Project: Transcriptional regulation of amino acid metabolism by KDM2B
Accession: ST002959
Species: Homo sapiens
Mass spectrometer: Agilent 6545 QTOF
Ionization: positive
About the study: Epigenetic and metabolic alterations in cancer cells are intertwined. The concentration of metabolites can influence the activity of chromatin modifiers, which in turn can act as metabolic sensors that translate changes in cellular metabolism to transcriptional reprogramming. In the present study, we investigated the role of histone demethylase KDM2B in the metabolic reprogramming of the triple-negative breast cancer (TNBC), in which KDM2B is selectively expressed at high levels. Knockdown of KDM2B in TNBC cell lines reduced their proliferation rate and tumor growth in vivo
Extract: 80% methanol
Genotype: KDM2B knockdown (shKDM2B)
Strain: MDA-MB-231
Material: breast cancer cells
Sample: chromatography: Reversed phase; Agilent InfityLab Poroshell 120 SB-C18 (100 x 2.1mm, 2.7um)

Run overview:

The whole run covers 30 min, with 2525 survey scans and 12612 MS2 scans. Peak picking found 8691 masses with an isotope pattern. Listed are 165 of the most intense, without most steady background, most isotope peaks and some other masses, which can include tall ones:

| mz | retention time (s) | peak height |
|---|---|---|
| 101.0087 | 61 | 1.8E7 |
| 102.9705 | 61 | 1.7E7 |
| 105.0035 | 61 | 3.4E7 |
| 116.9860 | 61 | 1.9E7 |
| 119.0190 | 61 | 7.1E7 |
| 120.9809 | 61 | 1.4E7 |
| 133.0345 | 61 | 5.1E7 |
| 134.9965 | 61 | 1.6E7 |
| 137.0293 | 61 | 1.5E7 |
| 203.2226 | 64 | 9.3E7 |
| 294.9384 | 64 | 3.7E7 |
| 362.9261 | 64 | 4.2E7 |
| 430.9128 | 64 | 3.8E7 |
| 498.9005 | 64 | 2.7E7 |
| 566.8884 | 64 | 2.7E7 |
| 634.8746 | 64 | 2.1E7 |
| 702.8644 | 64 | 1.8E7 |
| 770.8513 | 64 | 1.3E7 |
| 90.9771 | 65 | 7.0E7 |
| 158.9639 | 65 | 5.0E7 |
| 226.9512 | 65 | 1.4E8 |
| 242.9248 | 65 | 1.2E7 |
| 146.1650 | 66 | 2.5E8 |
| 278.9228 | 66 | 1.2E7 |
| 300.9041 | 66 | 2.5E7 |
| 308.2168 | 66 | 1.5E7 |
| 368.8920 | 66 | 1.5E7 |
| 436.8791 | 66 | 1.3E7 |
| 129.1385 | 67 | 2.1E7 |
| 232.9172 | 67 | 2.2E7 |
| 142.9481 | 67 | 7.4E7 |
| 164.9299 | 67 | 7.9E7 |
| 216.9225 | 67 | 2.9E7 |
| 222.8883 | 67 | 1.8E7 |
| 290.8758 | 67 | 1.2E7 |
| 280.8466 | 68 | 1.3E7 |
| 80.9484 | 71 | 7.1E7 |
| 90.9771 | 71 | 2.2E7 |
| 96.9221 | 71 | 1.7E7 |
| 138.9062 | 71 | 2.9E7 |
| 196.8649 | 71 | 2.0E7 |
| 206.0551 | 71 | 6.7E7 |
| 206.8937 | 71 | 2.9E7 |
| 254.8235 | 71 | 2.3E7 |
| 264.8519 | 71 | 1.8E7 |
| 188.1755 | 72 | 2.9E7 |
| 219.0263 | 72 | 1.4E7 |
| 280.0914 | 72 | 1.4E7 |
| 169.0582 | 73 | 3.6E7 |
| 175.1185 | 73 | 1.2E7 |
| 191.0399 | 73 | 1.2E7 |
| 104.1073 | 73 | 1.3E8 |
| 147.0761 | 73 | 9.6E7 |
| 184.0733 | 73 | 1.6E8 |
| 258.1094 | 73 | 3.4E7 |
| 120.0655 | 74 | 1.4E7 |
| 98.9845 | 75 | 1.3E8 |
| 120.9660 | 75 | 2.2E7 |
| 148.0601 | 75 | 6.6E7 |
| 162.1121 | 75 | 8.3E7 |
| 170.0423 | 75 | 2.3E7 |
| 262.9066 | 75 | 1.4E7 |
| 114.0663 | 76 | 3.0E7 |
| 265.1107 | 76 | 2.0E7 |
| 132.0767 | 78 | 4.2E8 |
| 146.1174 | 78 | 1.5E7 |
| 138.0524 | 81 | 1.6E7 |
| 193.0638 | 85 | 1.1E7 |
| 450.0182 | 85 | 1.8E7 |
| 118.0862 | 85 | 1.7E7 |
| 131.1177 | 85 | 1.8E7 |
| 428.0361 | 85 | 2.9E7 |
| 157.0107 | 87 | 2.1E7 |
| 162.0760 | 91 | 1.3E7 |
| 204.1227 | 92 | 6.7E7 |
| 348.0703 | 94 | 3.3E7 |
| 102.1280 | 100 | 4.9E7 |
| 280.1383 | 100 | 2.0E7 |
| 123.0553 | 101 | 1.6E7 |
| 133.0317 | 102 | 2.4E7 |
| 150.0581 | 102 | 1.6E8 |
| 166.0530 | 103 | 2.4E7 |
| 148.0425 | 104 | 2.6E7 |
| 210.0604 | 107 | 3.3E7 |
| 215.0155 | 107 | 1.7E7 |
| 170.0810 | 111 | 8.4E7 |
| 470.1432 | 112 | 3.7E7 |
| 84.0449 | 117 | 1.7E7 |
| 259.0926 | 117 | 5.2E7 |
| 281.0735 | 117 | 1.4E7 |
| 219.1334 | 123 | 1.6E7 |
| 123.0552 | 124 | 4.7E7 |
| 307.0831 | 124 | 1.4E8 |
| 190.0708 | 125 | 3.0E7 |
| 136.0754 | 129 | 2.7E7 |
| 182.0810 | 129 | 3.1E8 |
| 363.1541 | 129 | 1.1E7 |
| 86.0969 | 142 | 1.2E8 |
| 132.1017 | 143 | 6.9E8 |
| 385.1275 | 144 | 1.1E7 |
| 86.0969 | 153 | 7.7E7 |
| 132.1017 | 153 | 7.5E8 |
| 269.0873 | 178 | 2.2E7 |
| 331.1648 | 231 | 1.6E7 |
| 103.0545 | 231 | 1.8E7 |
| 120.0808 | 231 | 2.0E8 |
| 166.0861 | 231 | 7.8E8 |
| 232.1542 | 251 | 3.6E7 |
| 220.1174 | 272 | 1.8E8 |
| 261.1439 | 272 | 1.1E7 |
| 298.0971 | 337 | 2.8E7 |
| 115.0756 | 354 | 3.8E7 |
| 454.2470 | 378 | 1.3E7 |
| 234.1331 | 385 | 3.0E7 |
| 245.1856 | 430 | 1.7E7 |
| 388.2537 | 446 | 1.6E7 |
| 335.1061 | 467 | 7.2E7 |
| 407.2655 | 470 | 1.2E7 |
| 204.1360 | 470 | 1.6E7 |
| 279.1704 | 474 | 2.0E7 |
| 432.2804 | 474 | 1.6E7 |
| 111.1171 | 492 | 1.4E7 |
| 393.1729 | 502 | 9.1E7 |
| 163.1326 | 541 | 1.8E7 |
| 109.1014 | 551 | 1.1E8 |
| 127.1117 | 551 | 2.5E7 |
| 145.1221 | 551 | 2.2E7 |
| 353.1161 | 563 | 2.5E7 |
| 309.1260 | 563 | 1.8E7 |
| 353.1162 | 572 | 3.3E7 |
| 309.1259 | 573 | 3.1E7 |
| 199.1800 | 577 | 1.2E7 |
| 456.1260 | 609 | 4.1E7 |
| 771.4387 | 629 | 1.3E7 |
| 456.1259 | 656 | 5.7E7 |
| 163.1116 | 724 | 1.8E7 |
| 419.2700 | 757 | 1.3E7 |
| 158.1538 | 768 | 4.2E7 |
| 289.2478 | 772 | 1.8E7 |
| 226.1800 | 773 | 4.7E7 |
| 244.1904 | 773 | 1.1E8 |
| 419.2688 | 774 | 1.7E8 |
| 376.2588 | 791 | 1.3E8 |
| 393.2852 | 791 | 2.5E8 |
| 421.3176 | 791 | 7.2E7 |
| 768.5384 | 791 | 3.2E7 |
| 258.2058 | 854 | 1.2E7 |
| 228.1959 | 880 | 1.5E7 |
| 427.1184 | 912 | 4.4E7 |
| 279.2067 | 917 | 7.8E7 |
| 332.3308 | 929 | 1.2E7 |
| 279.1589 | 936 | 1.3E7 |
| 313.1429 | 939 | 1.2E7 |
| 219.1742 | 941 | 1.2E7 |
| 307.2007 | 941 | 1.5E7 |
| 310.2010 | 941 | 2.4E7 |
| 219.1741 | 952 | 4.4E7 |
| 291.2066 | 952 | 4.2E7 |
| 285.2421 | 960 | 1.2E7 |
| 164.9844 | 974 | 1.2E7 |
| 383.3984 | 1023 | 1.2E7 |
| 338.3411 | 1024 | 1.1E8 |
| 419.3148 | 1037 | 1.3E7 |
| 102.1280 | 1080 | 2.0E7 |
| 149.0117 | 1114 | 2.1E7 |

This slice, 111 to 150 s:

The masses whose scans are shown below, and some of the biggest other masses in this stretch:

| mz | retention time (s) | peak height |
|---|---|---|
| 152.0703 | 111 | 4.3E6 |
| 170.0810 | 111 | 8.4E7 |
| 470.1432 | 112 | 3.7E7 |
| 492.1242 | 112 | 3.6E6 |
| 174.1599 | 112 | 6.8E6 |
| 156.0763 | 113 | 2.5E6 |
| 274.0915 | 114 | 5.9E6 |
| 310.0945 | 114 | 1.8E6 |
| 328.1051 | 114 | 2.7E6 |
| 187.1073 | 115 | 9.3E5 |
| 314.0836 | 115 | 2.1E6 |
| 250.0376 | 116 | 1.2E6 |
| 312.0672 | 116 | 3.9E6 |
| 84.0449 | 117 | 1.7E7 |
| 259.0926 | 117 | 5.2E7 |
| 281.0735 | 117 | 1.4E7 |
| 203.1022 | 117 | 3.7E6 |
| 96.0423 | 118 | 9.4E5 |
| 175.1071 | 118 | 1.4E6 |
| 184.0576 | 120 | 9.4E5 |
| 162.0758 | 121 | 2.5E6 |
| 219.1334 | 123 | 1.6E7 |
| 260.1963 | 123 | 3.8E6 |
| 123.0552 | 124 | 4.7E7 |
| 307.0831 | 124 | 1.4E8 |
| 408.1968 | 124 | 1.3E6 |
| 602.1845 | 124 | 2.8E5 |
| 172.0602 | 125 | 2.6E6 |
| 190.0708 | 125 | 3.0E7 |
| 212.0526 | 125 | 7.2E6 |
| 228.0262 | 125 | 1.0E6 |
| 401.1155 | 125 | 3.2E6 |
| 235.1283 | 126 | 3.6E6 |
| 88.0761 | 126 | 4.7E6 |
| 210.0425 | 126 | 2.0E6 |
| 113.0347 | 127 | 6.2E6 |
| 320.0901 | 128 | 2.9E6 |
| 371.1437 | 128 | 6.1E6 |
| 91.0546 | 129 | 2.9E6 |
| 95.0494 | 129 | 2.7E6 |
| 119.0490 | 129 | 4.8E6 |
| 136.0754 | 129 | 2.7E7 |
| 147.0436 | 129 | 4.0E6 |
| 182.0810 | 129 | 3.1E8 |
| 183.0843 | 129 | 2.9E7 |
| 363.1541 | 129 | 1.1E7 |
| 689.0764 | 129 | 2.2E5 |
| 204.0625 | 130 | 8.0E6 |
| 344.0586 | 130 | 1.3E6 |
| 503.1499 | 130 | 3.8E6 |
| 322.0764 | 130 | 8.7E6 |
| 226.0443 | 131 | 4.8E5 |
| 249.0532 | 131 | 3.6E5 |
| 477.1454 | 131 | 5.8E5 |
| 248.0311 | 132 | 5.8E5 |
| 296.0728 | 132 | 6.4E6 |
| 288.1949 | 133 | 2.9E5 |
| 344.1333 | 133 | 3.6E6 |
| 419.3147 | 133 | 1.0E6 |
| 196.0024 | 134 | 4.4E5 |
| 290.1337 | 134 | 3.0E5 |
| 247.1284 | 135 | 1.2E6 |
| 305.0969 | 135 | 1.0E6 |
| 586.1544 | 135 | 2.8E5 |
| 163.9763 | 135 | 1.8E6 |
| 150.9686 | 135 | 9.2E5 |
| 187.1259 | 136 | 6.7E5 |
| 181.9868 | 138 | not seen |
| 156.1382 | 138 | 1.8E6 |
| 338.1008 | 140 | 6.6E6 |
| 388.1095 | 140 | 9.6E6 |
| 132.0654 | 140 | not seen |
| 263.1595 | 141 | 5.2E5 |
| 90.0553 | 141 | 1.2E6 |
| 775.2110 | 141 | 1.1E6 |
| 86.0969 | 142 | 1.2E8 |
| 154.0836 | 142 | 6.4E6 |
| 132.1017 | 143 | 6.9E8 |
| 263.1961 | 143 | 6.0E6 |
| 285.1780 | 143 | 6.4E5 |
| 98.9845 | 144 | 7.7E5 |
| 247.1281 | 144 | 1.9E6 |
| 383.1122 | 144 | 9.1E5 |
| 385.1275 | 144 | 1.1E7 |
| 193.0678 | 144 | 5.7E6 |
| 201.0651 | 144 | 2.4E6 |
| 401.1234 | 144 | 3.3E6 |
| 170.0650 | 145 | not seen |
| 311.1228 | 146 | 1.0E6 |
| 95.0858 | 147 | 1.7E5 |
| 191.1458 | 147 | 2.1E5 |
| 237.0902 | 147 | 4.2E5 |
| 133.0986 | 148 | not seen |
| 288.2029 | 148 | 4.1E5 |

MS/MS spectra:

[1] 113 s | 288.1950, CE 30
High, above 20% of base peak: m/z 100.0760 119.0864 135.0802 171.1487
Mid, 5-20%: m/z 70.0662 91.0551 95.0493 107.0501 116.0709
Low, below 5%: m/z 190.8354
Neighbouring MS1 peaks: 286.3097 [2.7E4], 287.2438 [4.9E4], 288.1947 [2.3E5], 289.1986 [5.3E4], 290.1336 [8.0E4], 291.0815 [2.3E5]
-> Composition C18H26NO2+; not identified further.
Assigned peaks: 91.0551 C7H7+ | 95.0493 C6H7O+ | 107.0501 C7H7O+ | 119.0864 C9H11+ | 135.0802 C9H11O+

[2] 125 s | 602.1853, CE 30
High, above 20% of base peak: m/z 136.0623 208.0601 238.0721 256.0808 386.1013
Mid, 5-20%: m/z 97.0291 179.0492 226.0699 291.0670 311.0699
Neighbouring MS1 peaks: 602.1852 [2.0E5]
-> Low-mass fragments fit 136.0623 C5H6N5+, 97.0291 C5H5O2+. Often a marker: 136.0623 (protonated adenine); isomers are possible. Formula: undetermined. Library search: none.

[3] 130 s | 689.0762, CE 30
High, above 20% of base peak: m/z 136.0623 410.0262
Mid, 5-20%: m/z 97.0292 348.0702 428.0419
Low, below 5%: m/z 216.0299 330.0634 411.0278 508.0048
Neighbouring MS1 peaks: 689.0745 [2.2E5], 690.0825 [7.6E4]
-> Low-mass fragments fit 136.0623 C5H6N5+, 97.0292 C5H5O2+. Often a marker: 136.0623 (protonated adenine); isomers are possible. Formula: undetermined. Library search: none.

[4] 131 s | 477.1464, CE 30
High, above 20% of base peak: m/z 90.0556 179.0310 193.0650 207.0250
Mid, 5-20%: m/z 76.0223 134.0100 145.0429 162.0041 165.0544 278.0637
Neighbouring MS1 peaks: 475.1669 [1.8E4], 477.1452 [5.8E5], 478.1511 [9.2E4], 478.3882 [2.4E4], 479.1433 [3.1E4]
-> Low-mass fragments fit 90.0556 C3H8NO2+. Ranked ion formulas (unconfirmed): C18H29N4O7S2+ 0.10. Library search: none.

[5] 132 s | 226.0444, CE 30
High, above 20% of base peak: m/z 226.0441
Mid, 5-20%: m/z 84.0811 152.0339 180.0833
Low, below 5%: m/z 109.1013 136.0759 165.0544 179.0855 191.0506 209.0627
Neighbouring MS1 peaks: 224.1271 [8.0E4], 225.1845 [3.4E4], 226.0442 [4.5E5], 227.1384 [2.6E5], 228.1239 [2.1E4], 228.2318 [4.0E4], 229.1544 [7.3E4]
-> Formula: undetermined. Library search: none.

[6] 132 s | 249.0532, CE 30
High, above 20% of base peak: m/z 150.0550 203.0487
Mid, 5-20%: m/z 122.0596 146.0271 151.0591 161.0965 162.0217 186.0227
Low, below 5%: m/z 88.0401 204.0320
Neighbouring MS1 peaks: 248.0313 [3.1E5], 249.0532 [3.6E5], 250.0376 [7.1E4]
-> Likely formula C8H12N2O5S ([M+H]+, ion C8H13N2O5S+).
Assigned peaks: 88.0401 C3H6NO2+ | 122.0596 C7H8NO+ | 146.0271 C5H8NO2S+ | 150.0550 C8H8NO2+ | 162.0217 C5H8NO3S+ | 186.0227 C7H8NO3S+ | 203.0487 C7H11N2O3S+

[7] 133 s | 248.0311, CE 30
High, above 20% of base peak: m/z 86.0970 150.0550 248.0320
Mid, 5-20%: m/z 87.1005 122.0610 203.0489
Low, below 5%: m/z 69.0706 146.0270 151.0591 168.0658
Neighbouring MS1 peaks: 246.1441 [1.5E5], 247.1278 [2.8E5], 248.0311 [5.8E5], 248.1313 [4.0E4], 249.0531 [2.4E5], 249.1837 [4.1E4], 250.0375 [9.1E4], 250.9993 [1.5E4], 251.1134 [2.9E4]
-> Losses from the precursor: H3PO4 to 150.0550. Low-mass fragments fit 150.0550 C8H8NO2+. Formula: undetermined. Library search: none.

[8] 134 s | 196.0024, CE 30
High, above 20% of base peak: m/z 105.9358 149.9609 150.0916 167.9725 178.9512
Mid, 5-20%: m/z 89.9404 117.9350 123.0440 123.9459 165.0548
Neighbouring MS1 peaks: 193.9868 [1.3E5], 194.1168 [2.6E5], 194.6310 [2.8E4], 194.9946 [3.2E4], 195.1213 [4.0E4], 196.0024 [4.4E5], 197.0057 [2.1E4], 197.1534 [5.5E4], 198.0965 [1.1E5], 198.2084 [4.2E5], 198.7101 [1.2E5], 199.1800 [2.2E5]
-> Likely inorganic or metal-containing ion.

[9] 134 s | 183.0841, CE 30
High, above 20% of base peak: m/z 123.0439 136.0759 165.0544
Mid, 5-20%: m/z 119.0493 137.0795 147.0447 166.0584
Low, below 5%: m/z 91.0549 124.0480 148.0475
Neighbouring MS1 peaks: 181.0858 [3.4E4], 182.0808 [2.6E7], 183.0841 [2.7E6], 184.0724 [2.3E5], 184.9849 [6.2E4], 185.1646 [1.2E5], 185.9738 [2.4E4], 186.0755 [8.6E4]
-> [M+H]+ of C9H11NO3, probably Tyrosine, NC(Cc1ccc(O)cc1)C(=O)O. Class: Carboxylic acids and derivatives. What was isolated is the M+1 isotope of that ion.

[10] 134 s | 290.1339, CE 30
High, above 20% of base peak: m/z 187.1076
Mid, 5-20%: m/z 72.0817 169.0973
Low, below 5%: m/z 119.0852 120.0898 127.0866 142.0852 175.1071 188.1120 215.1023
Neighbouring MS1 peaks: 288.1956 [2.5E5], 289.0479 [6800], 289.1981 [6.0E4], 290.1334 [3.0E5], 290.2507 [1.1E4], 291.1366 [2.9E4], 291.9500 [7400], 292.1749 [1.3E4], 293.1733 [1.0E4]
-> [M+H]+ of C11H19N3O6; a weak lead is Asp-Val-Gly, CC(C)C(NC(=O)C(N)CC(=O)O)C(=O)NCC(=O)O or something close to it.
Assigned peaks: 72.0817 C4H10N+ | 169.0973 C8H13N2O2+ | 187.1076 C8H15N2O3+

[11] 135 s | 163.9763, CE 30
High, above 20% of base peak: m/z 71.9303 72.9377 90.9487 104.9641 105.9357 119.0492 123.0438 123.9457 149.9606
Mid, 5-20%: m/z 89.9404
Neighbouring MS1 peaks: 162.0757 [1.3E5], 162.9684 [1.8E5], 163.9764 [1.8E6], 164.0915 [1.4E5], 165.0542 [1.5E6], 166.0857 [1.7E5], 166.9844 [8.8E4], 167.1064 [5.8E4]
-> Likely inorganic or metal-containing ion.

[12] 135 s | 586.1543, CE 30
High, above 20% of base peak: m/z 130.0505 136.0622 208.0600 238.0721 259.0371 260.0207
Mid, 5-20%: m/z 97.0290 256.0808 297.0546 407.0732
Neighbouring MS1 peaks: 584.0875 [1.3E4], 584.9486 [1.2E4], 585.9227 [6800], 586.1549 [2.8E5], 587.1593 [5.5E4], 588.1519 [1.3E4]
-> Low-mass fragments fit 136.0622 C5H6N5+, 130.0505 C5H8NO3+, 97.0290 C5H5O2+. Often a marker: 136.0622 (protonated adenine); isomers are possible. Formula: undetermined. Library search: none.

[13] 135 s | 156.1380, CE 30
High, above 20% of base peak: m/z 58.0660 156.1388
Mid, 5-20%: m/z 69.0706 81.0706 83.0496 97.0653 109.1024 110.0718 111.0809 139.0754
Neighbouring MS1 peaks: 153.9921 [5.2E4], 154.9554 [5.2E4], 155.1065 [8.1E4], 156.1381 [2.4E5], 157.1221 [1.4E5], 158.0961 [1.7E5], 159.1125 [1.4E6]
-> [M+H]+ of C9H17NO; best candidate, uncertain: Triacetonamine, CC1(C)CC(=O)CC(C)(C)N1.
Structure candidates for C9H17NO [M+H]+, most likely first: 0.62 Triacetonamine, CC1(C)CC(=O)CC(C)(C)N1 | 0.03 6-amino-2-methyloct-2-en-4-one, CCC(N)CC(=O)C=C(C)C | 0.35 none of these
Assigned peaks: 58.0660 C3H8N+ | 69.0706 C5H9+ | 81.0706 C6H9+ | 83.0496 C5H7O+ | 97.0653 C6H9O+ | 109.1024 C8H13+ | 111.0809 C7H11O+ | 156.1388 C9H18NO+ (precursor)

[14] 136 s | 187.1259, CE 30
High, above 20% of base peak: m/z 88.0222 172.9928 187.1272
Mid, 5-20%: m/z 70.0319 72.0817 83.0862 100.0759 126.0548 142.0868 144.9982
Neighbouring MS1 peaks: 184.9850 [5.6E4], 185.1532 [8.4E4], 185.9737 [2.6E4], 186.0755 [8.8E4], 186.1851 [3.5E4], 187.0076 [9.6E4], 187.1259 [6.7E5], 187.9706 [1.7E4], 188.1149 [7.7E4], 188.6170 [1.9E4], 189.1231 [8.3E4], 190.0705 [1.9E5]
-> Best ion formula, uncertain: C9H19N2S+.
Structure candidates for C9H18N2S [M+H]+, most likely first: 0.35 3-cyclohexyl-1,1-dimethylthiourea, CN(C)C(=S)NC1CCCCC1 | 0.65 none of these
Assigned peaks: 72.0817 C4H10N+ | 83.0862 C6H11+ | 88.0222 C3H6NS+ | 187.1272 C9H19N2S+ (precursor)

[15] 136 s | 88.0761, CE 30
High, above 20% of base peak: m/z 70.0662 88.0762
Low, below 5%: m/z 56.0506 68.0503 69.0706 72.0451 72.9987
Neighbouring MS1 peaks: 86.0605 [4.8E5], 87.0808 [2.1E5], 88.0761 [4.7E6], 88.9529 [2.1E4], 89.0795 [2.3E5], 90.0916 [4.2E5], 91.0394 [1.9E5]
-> Composition C4H10NO+; not identified further.
Structure candidates, most likely first: 0.28 Diethanolamine, OCCNCCO as [M+H-H2O]+ | 0.05 1,2-dimethylaziridin-2-ol, CN1CC1(C)O as [M+H]+ | 0.04 2-(1-Aziridinyl)ethanol, OCCN1CC1 as [M+H]+ | 0.63 none of these
Assigned peaks: 70.0662 C4H8N+ | 88.0762 C4H10NO+ (precursor)

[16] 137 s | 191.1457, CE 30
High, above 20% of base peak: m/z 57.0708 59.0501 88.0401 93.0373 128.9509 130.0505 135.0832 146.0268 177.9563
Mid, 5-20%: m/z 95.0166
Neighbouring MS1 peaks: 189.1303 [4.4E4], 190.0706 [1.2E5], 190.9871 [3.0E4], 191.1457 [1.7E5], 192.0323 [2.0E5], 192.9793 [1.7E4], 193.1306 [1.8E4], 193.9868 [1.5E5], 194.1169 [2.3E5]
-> Losses from the precursor: C4H8 to 135.0832. Formula: undetermined. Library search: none.

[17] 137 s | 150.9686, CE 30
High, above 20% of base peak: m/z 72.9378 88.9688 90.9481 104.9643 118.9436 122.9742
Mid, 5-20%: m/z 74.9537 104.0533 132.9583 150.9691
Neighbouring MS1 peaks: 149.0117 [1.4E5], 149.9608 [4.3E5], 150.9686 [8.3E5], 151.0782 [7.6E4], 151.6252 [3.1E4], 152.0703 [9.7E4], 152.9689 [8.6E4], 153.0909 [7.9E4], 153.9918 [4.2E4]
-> Likely inorganic or metal-containing ion.

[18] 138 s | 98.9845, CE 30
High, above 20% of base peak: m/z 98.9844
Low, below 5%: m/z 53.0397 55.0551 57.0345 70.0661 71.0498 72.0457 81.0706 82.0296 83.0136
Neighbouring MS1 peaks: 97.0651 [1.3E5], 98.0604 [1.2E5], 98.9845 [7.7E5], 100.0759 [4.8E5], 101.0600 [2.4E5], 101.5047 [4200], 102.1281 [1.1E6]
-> Formula: undetermined. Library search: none.

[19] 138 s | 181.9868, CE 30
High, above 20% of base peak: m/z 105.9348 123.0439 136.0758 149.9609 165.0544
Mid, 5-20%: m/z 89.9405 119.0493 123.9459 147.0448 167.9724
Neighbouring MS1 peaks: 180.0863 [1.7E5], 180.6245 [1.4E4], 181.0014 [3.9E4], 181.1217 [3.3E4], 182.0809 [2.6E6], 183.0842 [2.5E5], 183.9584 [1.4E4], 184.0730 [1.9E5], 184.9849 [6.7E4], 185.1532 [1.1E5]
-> Likely inorganic or metal-containing ion.

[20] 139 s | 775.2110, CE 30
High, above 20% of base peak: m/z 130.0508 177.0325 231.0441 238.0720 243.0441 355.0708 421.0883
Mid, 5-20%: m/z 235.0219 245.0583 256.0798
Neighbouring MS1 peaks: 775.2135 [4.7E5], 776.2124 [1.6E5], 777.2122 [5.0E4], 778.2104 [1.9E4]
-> Low-mass fragments fit 130.0508 C5H8NO3+. Formula: undetermined. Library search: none.

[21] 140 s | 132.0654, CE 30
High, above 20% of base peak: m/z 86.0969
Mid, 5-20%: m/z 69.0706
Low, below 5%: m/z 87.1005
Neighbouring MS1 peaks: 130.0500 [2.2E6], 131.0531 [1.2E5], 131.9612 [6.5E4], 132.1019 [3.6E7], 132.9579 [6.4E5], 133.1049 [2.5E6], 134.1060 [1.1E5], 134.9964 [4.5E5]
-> Composition C5H10NO3+; not identified further. Much of the strong signal is not assigned to this ion.

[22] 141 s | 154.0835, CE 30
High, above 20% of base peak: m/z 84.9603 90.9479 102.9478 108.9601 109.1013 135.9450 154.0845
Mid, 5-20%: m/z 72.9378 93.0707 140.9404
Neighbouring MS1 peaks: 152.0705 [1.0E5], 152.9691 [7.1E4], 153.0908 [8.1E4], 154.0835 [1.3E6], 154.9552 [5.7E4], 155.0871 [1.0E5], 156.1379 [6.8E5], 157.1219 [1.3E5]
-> Composition C6H13NNaO2+; not identified further. Another ion of the same compound would help confirm this. Much of the strong signal is not assigned to this ion.

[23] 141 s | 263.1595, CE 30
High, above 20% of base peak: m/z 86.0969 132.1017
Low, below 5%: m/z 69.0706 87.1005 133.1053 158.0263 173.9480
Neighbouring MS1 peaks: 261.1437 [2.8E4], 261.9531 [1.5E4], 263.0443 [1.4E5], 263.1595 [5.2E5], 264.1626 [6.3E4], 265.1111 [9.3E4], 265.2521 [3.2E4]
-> Best ion formula, uncertain: C11H23N2O5+.
Assigned peaks: 86.0969 C5H12N+ | 132.1017 C6H14NO2+

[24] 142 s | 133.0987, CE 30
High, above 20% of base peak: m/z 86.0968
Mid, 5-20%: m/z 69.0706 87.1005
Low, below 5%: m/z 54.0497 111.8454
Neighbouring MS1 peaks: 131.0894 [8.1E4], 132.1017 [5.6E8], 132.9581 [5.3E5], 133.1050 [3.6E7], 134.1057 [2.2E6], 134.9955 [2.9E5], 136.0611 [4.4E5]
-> Low-mass fragments fit 86.0968 C5H12N+, 69.0706 C5H9+. Often a marker: 86.0968 (leucine or isoleucine immonium); isomers are possible. Formula: undetermined. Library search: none.

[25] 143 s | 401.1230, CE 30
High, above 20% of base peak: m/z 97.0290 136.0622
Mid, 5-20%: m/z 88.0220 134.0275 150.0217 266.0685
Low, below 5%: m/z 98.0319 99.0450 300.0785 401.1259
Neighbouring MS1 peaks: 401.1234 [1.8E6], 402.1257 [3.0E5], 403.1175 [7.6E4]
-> [M+H]+ of C14H20N6O6S; best candidate, uncertain: Nc1ncnc2c1ncn2C1OC(CS(=O)CCC(N)C(=O)O)C(O)C1O.
Structure candidates for C14H20N6O6S [M+H]+, most likely first: 0.64 Nc1ncnc2c1ncn2C1OC(CS(=O)CCC(N)C(=O)O)C(O)C1O | 0.36 none of these
Assigned peaks: 88.0220 C3H6NS+ | 97.0290 C5H5O2+ | 134.0275 C4H8NO2S+ | 136.0622 C5H6N5+ | 266.0685 C13H8N5O2+ | 401.1259 C14H21N6O6S+ (precursor)

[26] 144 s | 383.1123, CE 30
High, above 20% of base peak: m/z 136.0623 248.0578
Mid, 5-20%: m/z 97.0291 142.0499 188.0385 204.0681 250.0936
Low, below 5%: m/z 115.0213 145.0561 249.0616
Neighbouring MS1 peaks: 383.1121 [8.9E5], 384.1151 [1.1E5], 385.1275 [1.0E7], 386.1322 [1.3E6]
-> Likely formula C14H18N6O5S ([M+H]+, ion C14H19N6O5S+).
Assigned peaks: 97.0291 C5H5O2+ | 136.0623 C5H6N5+ | 142.0499 C6H8NO3+ | 188.0385 C7H10NO3S+ | 250.0936 C10H12N5O3+

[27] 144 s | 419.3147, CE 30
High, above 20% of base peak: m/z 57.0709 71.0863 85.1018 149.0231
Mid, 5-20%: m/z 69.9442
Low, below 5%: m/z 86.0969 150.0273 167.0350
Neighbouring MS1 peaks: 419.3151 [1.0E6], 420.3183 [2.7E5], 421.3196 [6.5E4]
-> Likely formula C26H42O4 ([M+H]+, ion C26H43O4+). The call may need more than this one scan.
Assigned peaks: 57.0709 C4H9+ | 71.0863 C5H11+ | 85.1018 C6H13+ | 149.0231 C8H5O3+

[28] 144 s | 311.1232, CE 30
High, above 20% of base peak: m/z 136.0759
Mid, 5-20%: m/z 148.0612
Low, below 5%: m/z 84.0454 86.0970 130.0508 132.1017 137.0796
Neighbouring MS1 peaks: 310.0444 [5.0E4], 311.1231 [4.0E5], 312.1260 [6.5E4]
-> [M+H]+ of C14H18N2O6; a weak lead is tyrosylglutamic acid, NC(Cc1ccc(O)cc1)C(=O)NC(CCC(=O)O)C(=O)O or something close to it.
Assigned peaks: 84.0454 C4H6NO+ | 136.0759 C8H10NO+ | 148.0612 C5H10NO4+

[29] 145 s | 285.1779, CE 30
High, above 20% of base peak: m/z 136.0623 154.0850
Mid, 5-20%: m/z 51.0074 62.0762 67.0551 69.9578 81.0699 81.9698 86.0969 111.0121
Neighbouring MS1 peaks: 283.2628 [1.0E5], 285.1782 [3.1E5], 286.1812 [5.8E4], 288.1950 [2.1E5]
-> Elutes with scan 22, and together they fit one molecule, C6H13NO2, as [M+Na]+ there and [2M+Na]+ here. So this ion is probably C12H26N2NaO4+.
Assigned peaks: 67.0551 C5H7+ | 81.0699 C6H9+ | 86.0969 C5H12N+ | 154.0850 C6H13NNaO2+

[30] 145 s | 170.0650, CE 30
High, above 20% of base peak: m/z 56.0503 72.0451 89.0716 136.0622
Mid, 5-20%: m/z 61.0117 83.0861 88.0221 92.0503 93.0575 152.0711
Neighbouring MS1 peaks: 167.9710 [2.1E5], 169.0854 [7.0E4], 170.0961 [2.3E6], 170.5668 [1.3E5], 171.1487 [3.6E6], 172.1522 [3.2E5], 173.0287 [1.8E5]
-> Low-mass fragments fit 92.0503 C6H6N+, 83.0861 C6H11+, 72.0451 C3H6NO+. Formula: undetermined. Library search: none.

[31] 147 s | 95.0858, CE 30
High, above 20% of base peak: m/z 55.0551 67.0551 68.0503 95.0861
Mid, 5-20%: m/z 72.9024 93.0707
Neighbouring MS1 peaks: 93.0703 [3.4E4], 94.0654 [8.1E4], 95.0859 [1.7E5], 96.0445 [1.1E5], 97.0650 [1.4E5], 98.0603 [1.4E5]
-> Losses from the precursor: C2H4 to 67.0551. Low-mass fragments fit 93.0707 C7H9+. Formula: undetermined. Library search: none.

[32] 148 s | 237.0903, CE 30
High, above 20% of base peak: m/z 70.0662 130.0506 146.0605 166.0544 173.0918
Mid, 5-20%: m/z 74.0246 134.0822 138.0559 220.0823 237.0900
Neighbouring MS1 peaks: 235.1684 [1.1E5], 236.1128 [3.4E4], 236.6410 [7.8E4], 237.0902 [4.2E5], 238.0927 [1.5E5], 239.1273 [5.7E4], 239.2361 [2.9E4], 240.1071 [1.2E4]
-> Low-mass fragments fit 134.0822 C5H12NO3+, 130.0506 C5H8NO3+. Formula: undetermined. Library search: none.

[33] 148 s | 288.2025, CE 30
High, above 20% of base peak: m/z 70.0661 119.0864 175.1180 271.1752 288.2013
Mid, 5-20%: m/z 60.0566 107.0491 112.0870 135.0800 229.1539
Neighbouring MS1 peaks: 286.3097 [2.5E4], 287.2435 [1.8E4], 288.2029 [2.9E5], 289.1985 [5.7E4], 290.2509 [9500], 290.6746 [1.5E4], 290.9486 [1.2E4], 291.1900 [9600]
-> Low-mass fragments fit 112.0870 C5H10N3+. Formula: undetermined. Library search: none.

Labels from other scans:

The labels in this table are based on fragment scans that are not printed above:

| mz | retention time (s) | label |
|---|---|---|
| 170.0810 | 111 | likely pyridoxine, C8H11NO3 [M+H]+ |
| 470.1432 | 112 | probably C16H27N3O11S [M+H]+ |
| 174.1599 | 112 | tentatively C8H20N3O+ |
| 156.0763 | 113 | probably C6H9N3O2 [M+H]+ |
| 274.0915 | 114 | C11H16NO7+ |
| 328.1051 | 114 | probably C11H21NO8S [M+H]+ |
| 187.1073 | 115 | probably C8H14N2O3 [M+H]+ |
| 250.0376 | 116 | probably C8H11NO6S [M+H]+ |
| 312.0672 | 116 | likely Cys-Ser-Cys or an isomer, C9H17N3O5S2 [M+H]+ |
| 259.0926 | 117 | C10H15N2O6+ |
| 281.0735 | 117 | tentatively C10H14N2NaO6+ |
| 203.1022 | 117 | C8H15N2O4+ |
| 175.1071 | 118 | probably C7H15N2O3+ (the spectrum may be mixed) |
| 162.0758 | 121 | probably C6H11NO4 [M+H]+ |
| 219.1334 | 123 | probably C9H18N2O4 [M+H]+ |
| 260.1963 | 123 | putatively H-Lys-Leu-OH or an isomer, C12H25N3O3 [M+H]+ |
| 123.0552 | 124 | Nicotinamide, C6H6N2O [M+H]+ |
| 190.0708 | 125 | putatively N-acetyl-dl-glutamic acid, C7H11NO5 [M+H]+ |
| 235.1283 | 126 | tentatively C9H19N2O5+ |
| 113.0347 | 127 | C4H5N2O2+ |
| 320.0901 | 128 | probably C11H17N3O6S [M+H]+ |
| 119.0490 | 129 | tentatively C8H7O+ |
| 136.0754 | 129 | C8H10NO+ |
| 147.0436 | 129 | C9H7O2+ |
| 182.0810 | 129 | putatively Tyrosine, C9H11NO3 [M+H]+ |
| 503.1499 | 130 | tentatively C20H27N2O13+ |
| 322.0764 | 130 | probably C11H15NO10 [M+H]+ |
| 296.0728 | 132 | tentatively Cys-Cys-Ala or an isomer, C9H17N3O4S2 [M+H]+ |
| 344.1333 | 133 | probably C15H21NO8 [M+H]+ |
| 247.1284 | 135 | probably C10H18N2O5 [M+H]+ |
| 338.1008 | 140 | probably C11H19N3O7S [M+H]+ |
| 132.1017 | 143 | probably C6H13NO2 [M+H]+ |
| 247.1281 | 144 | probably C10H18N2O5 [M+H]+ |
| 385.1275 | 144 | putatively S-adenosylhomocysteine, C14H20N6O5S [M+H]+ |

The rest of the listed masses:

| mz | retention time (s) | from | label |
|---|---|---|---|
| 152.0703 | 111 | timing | probably [M+H-H2O]+ of the molecule that gives 170.0810 (likely pyridoxine) |
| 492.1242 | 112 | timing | probably [M+Na]+ of the molecule that gives 470.1432 (C16H27N3O11S) |
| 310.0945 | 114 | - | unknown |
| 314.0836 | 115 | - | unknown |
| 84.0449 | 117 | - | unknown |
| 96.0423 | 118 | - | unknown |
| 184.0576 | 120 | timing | probably [M+Na]+ of the molecule that gives 162.0758 (C6H11NO4) |
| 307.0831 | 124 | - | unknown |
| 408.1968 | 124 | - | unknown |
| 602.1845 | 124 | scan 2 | unknown |
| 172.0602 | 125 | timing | probably [M+H-H2O]+ of the molecule that gives 190.0708 (putatively N-acetyl-dl-glutamic acid) |
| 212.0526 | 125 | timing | probably [M+Na]+ of the molecule that gives 190.0708 (putatively N-acetyl-dl-glutamic acid) |
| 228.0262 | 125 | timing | probably [M+K]+ of the molecule that gives 190.0708 (putatively N-acetyl-dl-glutamic acid) |
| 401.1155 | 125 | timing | probably [2M+Na]+ of the molecule that gives 190.0708 (putatively N-acetyl-dl-glutamic acid) |
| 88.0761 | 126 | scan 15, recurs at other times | C4H10NO+ (perhaps background, or a peak's tail) |
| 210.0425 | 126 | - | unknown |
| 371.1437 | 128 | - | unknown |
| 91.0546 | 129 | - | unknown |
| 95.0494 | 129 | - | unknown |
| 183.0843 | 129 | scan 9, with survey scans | probably an isotope peak of 182.0810 |
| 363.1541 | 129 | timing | probably [2M+H]+ of the molecule that gives 182.0810 (putatively Tyrosine) |
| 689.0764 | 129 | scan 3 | unknown |
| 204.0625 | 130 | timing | probably [M+Na]+ of the molecule that gives 182.0810 (putatively Tyrosine) |
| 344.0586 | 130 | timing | probably [M+Na]+ of the molecule that gives 322.0764 (C11H15NO10) |
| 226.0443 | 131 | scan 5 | unknown |
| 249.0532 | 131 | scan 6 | probably C8H12N2O5S [M+H]+ |
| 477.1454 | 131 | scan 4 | unknown |
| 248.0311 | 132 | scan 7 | unknown |
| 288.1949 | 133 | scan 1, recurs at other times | C18H26NO2+ (perhaps background, or a peak's tail) |
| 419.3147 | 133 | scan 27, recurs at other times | probably C26H42O4 [M+H]+ (perhaps background, or a peak's tail) |
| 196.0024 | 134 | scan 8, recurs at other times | probably an inorganic or metal-containing ion (perhaps background, or a peak's tail) |
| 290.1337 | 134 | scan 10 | tentatively Asp-Val-Gly or an isomer, C11H19N3O6 [M+H]+ |
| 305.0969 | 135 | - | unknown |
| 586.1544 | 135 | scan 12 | unknown |
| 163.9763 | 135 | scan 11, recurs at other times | probably an inorganic or metal-containing ion (perhaps background, or a peak's tail) |
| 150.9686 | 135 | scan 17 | probably an inorganic or metal-containing ion |
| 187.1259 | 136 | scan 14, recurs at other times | tentatively C9H19N2S+ (perhaps background, or a peak's tail) |
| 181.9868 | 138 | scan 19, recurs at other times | probably an inorganic or metal-containing ion (not in the survey scan, so doubtful) (perhaps background, or a peak's tail) |
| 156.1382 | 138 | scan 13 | tentatively Triacetonamine, C9H17NO [M+H]+, usually a lab contaminant |
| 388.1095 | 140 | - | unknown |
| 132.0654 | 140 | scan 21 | probably C5H10NO3+ (the spectrum may be mixed) (not in the survey scan, so doubtful) |
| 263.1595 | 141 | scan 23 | tentatively C11H23N2O5+ |
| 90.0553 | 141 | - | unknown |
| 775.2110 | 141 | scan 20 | unknown |
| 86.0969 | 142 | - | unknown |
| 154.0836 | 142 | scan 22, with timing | probably [M+Na]+ of the molecule that gives 132.1017 (C6H13NO2) |
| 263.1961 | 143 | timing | probably [2M+H]+ of the molecule that gives 132.1017 (C6H13NO2) |
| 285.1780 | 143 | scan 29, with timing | probably [2M+Na]+ of the molecule that gives 132.1017 (C6H13NO2) |
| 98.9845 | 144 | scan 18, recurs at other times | unknown (perhaps background, or a peak's tail) |
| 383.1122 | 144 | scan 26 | probably C14H18N6O5S [M+H]+ |
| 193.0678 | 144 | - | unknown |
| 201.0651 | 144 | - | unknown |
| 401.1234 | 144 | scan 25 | tentatively Nc1ncnc2c1ncn2C1OC(CS(=O)CCC(N)C(=O)O)C(O)C1O, C14H20N6O6S [M+H]+ |
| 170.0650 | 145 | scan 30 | unknown |
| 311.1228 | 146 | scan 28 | tentatively tyrosylglutamic acid or an isomer, C14H18N2O6 [M+H]+ |
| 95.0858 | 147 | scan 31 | unknown |
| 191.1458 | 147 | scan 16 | unknown |
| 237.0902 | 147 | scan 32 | unknown |
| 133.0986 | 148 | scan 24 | unknown |
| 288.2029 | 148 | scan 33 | unknown |

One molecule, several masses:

- At 111 s, 2 masses probably come from one molecule, likely pyridoxine (C8H11NO3): 170.0810 [M+H]+ and 152.0703 [M+H-H2O]+.
- At 112 s, 2 masses probably come from one molecule, C16H27N3O11S: 470.1432 [M+H]+ and 492.1242 [M+Na]+.
- At 121 s, 2 masses probably come from one molecule, C6H11NO4: 162.0758 [M+H]+ and 184.0576 [M+Na]+.
- At 125 s, 5 masses probably come from one molecule, putatively N-acetyl-dl-glutamic acid (C7H11NO5): 190.0708 [M+H]+, 212.0526 [M+Na]+, 228.0262 [M+K]+, 172.0602 [M+H-H2O]+ and 401.1155 [2M+Na]+.
- At 129 s, 3 masses probably come from one molecule, putatively Tyrosine (C9H11NO3): 182.0810 [M+H]+, 204.0625 [M+Na]+ and 363.1541 [2M+H]+.
- At 130 s, 2 masses probably come from one molecule, C11H15NO10: 322.0764 [M+H]+ and 344.0586 [M+Na]+.
- At 143 s, 4 masses probably come from one molecule, C6H13NO2: 132.1017 [M+H]+, 154.0836 [M+Na]+, 263.1961 [2M+H]+ and 285.1780 [2M+Na]+.